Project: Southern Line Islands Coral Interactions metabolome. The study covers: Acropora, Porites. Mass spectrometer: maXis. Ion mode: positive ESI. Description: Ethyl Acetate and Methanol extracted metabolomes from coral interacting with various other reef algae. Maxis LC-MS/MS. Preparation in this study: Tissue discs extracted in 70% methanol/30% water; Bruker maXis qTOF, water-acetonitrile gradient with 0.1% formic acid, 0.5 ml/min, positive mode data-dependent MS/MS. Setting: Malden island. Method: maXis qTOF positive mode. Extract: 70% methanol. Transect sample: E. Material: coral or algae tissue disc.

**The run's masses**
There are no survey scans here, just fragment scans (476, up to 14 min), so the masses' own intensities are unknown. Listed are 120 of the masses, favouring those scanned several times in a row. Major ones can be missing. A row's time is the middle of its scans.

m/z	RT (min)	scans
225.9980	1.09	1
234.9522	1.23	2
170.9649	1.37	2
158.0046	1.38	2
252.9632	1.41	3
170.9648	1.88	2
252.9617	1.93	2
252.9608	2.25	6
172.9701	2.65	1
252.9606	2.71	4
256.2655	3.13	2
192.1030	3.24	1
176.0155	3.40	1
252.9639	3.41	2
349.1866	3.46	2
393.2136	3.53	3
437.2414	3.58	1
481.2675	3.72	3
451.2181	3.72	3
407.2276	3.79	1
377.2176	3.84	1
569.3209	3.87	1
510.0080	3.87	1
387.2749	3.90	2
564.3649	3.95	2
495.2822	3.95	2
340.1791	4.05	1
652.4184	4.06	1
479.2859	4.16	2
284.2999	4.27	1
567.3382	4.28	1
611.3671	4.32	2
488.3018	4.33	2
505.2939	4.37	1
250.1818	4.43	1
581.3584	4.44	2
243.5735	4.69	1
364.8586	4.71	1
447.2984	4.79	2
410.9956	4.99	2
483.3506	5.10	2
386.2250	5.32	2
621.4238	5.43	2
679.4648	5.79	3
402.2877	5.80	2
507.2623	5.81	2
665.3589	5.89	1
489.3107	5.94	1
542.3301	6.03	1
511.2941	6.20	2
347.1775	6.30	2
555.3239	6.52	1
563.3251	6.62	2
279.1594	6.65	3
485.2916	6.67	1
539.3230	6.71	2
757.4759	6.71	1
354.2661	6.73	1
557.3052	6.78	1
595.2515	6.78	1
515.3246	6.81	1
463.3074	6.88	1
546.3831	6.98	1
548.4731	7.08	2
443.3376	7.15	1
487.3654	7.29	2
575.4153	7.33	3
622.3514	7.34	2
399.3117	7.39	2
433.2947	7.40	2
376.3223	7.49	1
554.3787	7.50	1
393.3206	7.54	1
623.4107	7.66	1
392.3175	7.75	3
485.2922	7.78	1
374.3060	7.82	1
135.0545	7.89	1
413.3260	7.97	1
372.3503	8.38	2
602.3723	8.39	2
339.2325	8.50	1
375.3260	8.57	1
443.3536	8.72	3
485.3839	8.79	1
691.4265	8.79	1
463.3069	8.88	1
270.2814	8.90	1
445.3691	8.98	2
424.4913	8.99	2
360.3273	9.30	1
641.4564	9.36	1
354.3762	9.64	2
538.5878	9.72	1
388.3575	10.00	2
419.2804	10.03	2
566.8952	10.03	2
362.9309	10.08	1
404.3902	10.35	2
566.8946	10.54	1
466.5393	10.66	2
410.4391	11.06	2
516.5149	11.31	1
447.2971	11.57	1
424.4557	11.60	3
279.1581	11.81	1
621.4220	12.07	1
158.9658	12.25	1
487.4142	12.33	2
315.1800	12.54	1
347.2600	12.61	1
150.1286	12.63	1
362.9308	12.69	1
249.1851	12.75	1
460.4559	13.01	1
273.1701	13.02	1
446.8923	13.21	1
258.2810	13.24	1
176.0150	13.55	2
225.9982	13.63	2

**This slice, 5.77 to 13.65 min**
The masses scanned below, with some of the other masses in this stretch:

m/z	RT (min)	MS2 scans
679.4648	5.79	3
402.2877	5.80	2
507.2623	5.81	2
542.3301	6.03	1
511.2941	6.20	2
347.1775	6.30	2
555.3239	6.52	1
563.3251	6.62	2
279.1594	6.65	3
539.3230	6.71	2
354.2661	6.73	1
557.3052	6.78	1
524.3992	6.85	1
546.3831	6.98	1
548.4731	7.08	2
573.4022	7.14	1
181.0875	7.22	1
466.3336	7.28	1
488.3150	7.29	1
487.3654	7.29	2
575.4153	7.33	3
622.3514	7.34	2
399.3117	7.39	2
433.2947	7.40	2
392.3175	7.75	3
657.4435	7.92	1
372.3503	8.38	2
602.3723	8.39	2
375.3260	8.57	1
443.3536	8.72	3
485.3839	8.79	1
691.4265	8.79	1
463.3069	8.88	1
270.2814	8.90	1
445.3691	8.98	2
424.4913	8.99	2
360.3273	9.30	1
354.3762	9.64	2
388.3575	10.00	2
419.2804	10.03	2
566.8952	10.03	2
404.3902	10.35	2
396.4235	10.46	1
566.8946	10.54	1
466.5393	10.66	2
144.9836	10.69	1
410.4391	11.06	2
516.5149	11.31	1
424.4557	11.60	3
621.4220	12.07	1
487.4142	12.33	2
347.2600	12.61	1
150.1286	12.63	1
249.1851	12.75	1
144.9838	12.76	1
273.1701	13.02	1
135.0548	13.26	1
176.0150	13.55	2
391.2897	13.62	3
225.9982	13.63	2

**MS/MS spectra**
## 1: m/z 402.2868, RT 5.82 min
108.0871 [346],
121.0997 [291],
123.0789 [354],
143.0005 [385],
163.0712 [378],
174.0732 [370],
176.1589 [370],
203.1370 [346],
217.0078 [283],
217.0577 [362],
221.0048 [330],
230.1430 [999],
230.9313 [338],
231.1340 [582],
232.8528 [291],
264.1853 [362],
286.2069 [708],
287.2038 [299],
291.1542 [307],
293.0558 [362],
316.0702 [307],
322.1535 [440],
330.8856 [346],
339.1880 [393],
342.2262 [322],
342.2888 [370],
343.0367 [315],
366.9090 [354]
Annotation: Tentative composition C21H40NO6+. This scan alone may not settle the call. Much of the strong signal is not assigned to this ion.

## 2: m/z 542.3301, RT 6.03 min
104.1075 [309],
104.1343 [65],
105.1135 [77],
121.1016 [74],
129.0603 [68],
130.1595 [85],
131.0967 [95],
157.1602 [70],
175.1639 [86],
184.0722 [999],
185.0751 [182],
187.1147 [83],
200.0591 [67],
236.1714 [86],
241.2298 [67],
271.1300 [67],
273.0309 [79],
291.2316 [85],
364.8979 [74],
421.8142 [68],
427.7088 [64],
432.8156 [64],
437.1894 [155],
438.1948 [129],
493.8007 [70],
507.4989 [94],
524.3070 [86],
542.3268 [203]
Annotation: Tentative composition C28H49NO7P+. This scan alone may not settle the call. (p = 0.78).
Fragment ions:
  104.1075 = C5H14NO+
  121.1016 = C9H13+
  130.1595 = C8H20N+
  157.1602 = C10H21O+
  184.0722 = C5H15NO4P+
  291.2316 = C19H31O2+
  542.3268 = C28H49NO7P+ (precursor)

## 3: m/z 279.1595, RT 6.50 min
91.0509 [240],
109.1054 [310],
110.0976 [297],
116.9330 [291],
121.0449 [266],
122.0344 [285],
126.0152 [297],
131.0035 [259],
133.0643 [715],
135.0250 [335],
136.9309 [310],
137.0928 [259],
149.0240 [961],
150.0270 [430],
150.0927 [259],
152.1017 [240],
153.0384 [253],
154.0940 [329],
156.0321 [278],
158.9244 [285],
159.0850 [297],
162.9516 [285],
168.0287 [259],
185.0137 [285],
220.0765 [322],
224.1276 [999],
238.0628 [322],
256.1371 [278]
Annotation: Tentative composition C16H23O4+. This scan alone may not settle the call. Much of the strong signal is not assigned to this ion.

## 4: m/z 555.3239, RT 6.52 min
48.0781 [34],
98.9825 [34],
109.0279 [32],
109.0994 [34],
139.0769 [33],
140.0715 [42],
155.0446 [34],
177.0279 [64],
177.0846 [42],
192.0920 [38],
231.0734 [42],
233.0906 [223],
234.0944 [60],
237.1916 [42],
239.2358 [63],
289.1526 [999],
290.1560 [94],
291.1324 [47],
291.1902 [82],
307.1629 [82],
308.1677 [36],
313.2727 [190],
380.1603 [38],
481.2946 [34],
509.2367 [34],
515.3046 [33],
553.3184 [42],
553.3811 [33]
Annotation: Tentative composition C24H54NaO8P2+. This scan alone may not settle the call. (p = 0.89).
Fragment ions:
  177.0279 = C4H11NaO4P+
  233.0906 = C8H19NaO4P+
  239.2358 = C16H31O+
  289.1526 = C12H27NaO4P+
  307.1629 = C12H29NaO5P+
  313.2727 = C19H37O3+

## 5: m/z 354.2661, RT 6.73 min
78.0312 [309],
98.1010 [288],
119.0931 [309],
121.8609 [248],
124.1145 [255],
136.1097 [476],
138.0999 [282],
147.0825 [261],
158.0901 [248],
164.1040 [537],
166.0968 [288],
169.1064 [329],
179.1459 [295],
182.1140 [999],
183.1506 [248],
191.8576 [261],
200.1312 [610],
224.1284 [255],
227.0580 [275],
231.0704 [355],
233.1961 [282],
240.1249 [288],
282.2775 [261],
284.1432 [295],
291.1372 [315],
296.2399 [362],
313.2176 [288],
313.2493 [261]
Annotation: Tentative composition C20H36NO4+. This scan alone may not settle the call. Much of the strong signal is not assigned to this ion.

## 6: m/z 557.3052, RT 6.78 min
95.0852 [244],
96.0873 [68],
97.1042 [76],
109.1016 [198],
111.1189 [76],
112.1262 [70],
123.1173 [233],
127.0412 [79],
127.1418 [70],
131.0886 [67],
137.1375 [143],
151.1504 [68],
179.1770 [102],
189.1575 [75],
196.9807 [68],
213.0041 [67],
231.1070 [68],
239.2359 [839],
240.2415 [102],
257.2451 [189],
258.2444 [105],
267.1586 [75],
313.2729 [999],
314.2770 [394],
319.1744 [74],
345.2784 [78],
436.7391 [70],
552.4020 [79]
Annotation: Tentative composition C25H49O11S+. This ion alone may not settle the call. (p = 0.51).
Fragment ions:
  95.0852 = C7H11+
  109.1016 = C8H13+
  123.1173 = C9H15+
  131.0886 = C7H15S+
  231.1070 = C11H19O3S+
  239.2359 = C16H31O+
  257.2451 = C16H33O2+
  267.1586 = C15H23O4+
  313.2729 = C19H37O3+
  319.1744 = C15H27O7+

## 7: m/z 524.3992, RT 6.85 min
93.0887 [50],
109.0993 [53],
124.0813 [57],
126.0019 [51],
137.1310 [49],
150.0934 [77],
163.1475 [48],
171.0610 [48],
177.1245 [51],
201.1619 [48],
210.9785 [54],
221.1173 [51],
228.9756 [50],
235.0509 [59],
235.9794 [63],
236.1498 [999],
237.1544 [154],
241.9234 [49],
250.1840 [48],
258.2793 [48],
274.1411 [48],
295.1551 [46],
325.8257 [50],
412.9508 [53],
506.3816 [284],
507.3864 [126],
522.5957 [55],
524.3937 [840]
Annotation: Tentative composition C30H54NO6+. This scan alone may not settle the call. (p = 0.77).
Fragment ions:
  109.0993 = C8H13+
  126.0019 = CH4NO6+
  137.1310 = C10H17+
  163.1475 = C12H19+
  201.1619 = C15H21+
  221.1173 = C13H17O3+
  236.1498 = C10H22NO5+
  258.2793 = C16H36NO+
  295.1551 = C16H23O5+
  506.3816 = C30H52NO5+ loss of H2O
  524.3937 = C30H54NO6+ (precursor)

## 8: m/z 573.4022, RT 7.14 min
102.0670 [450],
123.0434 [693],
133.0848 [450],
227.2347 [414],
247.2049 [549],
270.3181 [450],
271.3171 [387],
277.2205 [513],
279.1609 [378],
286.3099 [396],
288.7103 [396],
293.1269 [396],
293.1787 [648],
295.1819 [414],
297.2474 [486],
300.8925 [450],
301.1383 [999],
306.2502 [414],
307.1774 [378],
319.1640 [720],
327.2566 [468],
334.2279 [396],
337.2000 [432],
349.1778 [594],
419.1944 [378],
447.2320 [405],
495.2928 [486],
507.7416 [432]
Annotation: Tentative composition C31H57O9+. This ion alone may not settle the call. Much of the strong signal is not assigned to this ion.

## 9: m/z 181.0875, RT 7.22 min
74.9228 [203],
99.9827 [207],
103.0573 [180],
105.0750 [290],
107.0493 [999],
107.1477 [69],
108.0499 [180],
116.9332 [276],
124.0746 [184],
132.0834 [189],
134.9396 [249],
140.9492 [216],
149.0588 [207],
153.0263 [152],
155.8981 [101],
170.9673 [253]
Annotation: The ion is C10H13O3+. This scan alone may not settle the call. Much of the strong signal is not assigned to this ion.

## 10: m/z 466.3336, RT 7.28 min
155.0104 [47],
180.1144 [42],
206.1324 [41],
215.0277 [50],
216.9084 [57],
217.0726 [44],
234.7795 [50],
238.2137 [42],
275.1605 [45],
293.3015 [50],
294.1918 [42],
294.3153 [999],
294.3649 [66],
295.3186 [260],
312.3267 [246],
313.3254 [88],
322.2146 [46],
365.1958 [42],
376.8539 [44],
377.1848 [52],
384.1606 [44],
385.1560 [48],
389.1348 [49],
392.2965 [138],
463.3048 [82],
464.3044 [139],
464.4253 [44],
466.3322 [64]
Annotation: Tentative composition C23H49NO6P+. (p = 0.82). Likely class: Glycerophospholipids.
Fragment ions:
  155.0104 = C3H8O5P+
  238.2137 = C15H28NO+
  294.3153 = C20H40N+ loss of C3H9O6P
  312.3267 = C20H42NO+ loss of C3H7O5P
  322.2146 = C15H33NO4P+ loss of C8H16O2
  466.3322 = C23H49NO6P+ (precursor)

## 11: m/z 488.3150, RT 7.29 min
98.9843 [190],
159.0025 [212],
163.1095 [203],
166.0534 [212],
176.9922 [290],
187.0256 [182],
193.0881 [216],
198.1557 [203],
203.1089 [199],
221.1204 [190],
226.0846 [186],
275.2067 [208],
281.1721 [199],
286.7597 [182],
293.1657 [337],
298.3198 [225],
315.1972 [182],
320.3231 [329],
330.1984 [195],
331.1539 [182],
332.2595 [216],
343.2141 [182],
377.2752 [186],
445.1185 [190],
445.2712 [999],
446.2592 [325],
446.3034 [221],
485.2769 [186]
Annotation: Tentative composition C23H48NNaO6P+. This ion alone may not settle the call.

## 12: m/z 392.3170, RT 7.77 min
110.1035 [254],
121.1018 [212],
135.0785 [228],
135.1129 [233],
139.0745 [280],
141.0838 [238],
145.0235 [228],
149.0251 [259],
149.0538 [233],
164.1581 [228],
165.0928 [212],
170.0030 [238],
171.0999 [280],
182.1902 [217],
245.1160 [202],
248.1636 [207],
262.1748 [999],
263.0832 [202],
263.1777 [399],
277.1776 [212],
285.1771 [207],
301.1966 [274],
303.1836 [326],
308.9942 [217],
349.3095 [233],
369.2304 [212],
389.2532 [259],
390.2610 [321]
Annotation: Tentative composition C24H42NO3+. Much of the strong signal is not assigned to this ion.

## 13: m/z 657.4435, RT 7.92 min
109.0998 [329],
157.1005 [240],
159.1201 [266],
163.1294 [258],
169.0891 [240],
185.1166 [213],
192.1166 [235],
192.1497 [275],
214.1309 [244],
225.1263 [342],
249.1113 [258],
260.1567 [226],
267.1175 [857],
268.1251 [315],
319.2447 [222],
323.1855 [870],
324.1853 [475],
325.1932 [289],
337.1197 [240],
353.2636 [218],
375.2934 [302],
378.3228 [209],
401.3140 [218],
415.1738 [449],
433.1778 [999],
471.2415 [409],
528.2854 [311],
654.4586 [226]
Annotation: Tentative composition C39H61O8+. This scan alone may not settle the call. (p = 0.55).
Fragment ions:
  109.0998 = C8H13+
  157.1005 = C12H13+
  185.1166 = C10H17O3+
  225.1263 = C16H17O+
  249.1113 = C14H17O4+
  267.1175 = C21H15+
  323.1855 = C18H27O5+
  325.1932 = C25H25+
  337.1197 = C24H17O2+
  375.2934 = C24H39O3+
  415.1738 = C23H27O7+
  471.2415 = C27H35O7+ loss of C12H26O
Chance of each structure for C39H60O8 [M+H]+:
  CC(C)(C)c1cc(CCC(=O)OCC(CO)(CO)COC(=O)CCc2cc(C(C)(C)C)c(O)c(C(C)(C)C)c2)cc(C(C)(C)C)c1O 0.34
  CC(C)(C)c1cc(CCC(=O)OCC(C)(COC(=O)CCc2cc(C(C)(C)C)c(O)c(C(C)(C)C)c2)C(O)O)cc(C(C)(C)C)c1O 0.04
  not listed 0.62

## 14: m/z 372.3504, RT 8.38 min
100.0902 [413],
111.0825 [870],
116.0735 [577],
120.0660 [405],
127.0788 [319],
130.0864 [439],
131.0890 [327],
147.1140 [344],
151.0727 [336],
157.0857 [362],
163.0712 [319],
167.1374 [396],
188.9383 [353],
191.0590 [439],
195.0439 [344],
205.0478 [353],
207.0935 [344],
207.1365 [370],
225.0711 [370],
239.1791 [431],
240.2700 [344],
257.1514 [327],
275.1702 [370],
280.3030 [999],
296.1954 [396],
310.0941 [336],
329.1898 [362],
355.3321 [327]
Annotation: Tentative composition C22H46NO3+. This scan alone may not settle the call. Much of the strong signal is not assigned to this ion.

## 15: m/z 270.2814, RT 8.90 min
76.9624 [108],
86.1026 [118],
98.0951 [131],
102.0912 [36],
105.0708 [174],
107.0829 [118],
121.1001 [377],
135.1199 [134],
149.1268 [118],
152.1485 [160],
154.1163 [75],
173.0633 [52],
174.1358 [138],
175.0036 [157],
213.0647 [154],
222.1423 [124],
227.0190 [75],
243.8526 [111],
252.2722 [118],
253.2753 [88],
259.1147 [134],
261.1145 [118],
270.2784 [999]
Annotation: Tentative composition C17H36NO+. This scan alone may not settle the call.

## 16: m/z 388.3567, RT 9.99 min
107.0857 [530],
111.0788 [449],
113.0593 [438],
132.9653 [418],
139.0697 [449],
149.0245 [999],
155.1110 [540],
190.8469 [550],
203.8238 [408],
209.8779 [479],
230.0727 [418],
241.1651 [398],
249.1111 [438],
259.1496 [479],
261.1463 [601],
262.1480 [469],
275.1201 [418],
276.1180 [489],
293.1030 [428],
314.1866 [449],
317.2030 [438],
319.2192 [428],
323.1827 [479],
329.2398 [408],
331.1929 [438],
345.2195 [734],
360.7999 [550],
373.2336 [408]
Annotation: Tentative composition C24H47NNaO+. This ion alone may not settle the call. Much of the strong signal is not assigned to this ion.

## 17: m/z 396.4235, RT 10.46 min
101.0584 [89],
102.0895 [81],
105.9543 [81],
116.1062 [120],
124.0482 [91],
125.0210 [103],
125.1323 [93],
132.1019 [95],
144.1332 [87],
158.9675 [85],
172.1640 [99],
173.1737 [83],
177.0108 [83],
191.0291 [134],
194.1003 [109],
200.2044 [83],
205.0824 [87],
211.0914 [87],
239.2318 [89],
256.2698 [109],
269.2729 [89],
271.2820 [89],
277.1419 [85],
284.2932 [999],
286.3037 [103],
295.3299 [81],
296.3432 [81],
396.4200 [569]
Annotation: Tentative composition C26H54NO+. (p = 0.65).
Fragment ions:
  102.0895 = C5H12NO+
  116.1062 = C6H14NO+
  125.1323 = C9H17+
  284.2932 = C18H38NO+ loss of C8H16
  396.4200 = C26H54NO+ (precursor)
Chance of each structure for C26H53NO [M+H]+:
  N-octyloctadecanamide, CCCCCCCCCCCCCCCCCC(=O)NCCCCCCCC 0.31
  16-methyl-N-octylheptadecanamide, CCCCCCCCNC(=O)CCCCCCCCCCCCCCC(C)C 0.06
  not listed 0.63

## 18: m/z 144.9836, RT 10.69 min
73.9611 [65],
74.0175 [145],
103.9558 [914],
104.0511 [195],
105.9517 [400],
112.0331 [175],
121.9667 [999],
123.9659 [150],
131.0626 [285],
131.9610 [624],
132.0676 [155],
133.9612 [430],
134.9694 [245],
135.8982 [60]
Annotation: Reads as inorganic or metal-containing ion. (p = 0.80)

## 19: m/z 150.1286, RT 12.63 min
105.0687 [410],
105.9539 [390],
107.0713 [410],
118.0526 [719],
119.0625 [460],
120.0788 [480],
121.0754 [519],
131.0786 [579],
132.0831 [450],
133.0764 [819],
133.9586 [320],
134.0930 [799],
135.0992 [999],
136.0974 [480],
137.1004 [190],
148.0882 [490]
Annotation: Tentative composition C10H16N+. This scan alone may not settle the call. Much of the strong signal is not assigned to this ion.

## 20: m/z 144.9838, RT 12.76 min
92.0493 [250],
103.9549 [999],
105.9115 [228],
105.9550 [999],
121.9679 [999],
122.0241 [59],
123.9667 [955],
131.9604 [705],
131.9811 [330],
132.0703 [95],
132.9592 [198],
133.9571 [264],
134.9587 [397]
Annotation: Reads as inorganic or metal-containing ion. (p = 0.80)

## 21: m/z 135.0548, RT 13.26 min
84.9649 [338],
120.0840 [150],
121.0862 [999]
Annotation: Tentative composition C7H7N2O+. Much of the strong signal is not assigned to this ion.

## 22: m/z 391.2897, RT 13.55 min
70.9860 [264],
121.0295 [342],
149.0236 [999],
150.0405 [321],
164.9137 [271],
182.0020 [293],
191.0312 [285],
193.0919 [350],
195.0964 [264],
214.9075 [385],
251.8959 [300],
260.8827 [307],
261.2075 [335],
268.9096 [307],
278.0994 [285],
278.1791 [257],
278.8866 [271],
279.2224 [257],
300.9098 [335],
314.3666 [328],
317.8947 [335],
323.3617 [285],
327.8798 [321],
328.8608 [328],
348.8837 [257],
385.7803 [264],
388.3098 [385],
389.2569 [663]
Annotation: Tentative composition C24H39O4+. This scan alone may not settle the call. Much of the strong signal is not assigned to this ion.

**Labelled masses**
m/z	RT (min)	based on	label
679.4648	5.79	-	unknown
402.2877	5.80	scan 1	tentatively C21H40NO6+ (the spectrum may be mixed)
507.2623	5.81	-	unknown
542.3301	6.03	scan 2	tentatively C28H49NO7P+
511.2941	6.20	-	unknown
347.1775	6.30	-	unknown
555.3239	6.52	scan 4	tentatively C24H54NaO8P2+
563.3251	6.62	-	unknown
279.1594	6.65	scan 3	tentatively C16H23O4+ (the spectrum may be mixed)
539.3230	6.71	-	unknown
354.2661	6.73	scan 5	tentatively C20H36NO4+ (the spectrum may be mixed)
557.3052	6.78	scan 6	tentatively C25H49O11S+
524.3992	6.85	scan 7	tentatively C30H54NO6+
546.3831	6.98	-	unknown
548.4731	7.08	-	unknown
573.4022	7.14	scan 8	tentatively C31H57O9+ (the spectrum may be mixed)
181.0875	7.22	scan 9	probably C10H13O3+ (the spectrum may be mixed)
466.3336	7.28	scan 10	tentatively C23H49NO6P+
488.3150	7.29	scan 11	tentatively C23H48NNaO6P+
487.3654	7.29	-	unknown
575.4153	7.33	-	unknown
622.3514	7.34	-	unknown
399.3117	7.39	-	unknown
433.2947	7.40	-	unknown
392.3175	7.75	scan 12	tentatively C24H42NO3+ (the spectrum may be mixed)
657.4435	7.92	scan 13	tentatively C39H61O8+
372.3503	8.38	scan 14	tentatively C22H46NO3+ (the spectrum may be mixed)
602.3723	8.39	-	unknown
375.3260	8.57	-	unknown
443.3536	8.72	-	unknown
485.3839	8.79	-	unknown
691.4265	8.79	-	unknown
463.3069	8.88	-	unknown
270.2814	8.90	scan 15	tentatively C17H36NO+
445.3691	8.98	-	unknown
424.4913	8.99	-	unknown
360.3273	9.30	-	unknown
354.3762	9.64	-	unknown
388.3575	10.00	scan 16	tentatively C24H47NNaO+ (the spectrum may be mixed)
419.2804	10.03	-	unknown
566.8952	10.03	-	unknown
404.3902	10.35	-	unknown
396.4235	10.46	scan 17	tentatively C26H54NO+
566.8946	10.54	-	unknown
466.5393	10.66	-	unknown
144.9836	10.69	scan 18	probably an inorganic or metal-containing ion
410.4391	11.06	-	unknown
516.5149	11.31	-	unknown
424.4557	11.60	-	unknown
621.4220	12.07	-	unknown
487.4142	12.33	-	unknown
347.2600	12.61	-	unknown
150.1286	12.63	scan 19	tentatively C10H16N+ (the spectrum may be mixed)
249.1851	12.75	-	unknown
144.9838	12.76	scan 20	probably an inorganic or metal-containing ion
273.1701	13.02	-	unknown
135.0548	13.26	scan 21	tentatively C7H7N2O+ (the spectrum may be mixed)
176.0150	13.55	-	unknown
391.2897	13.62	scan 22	tentatively C24H39O4+ (the spectrum may be mixed)
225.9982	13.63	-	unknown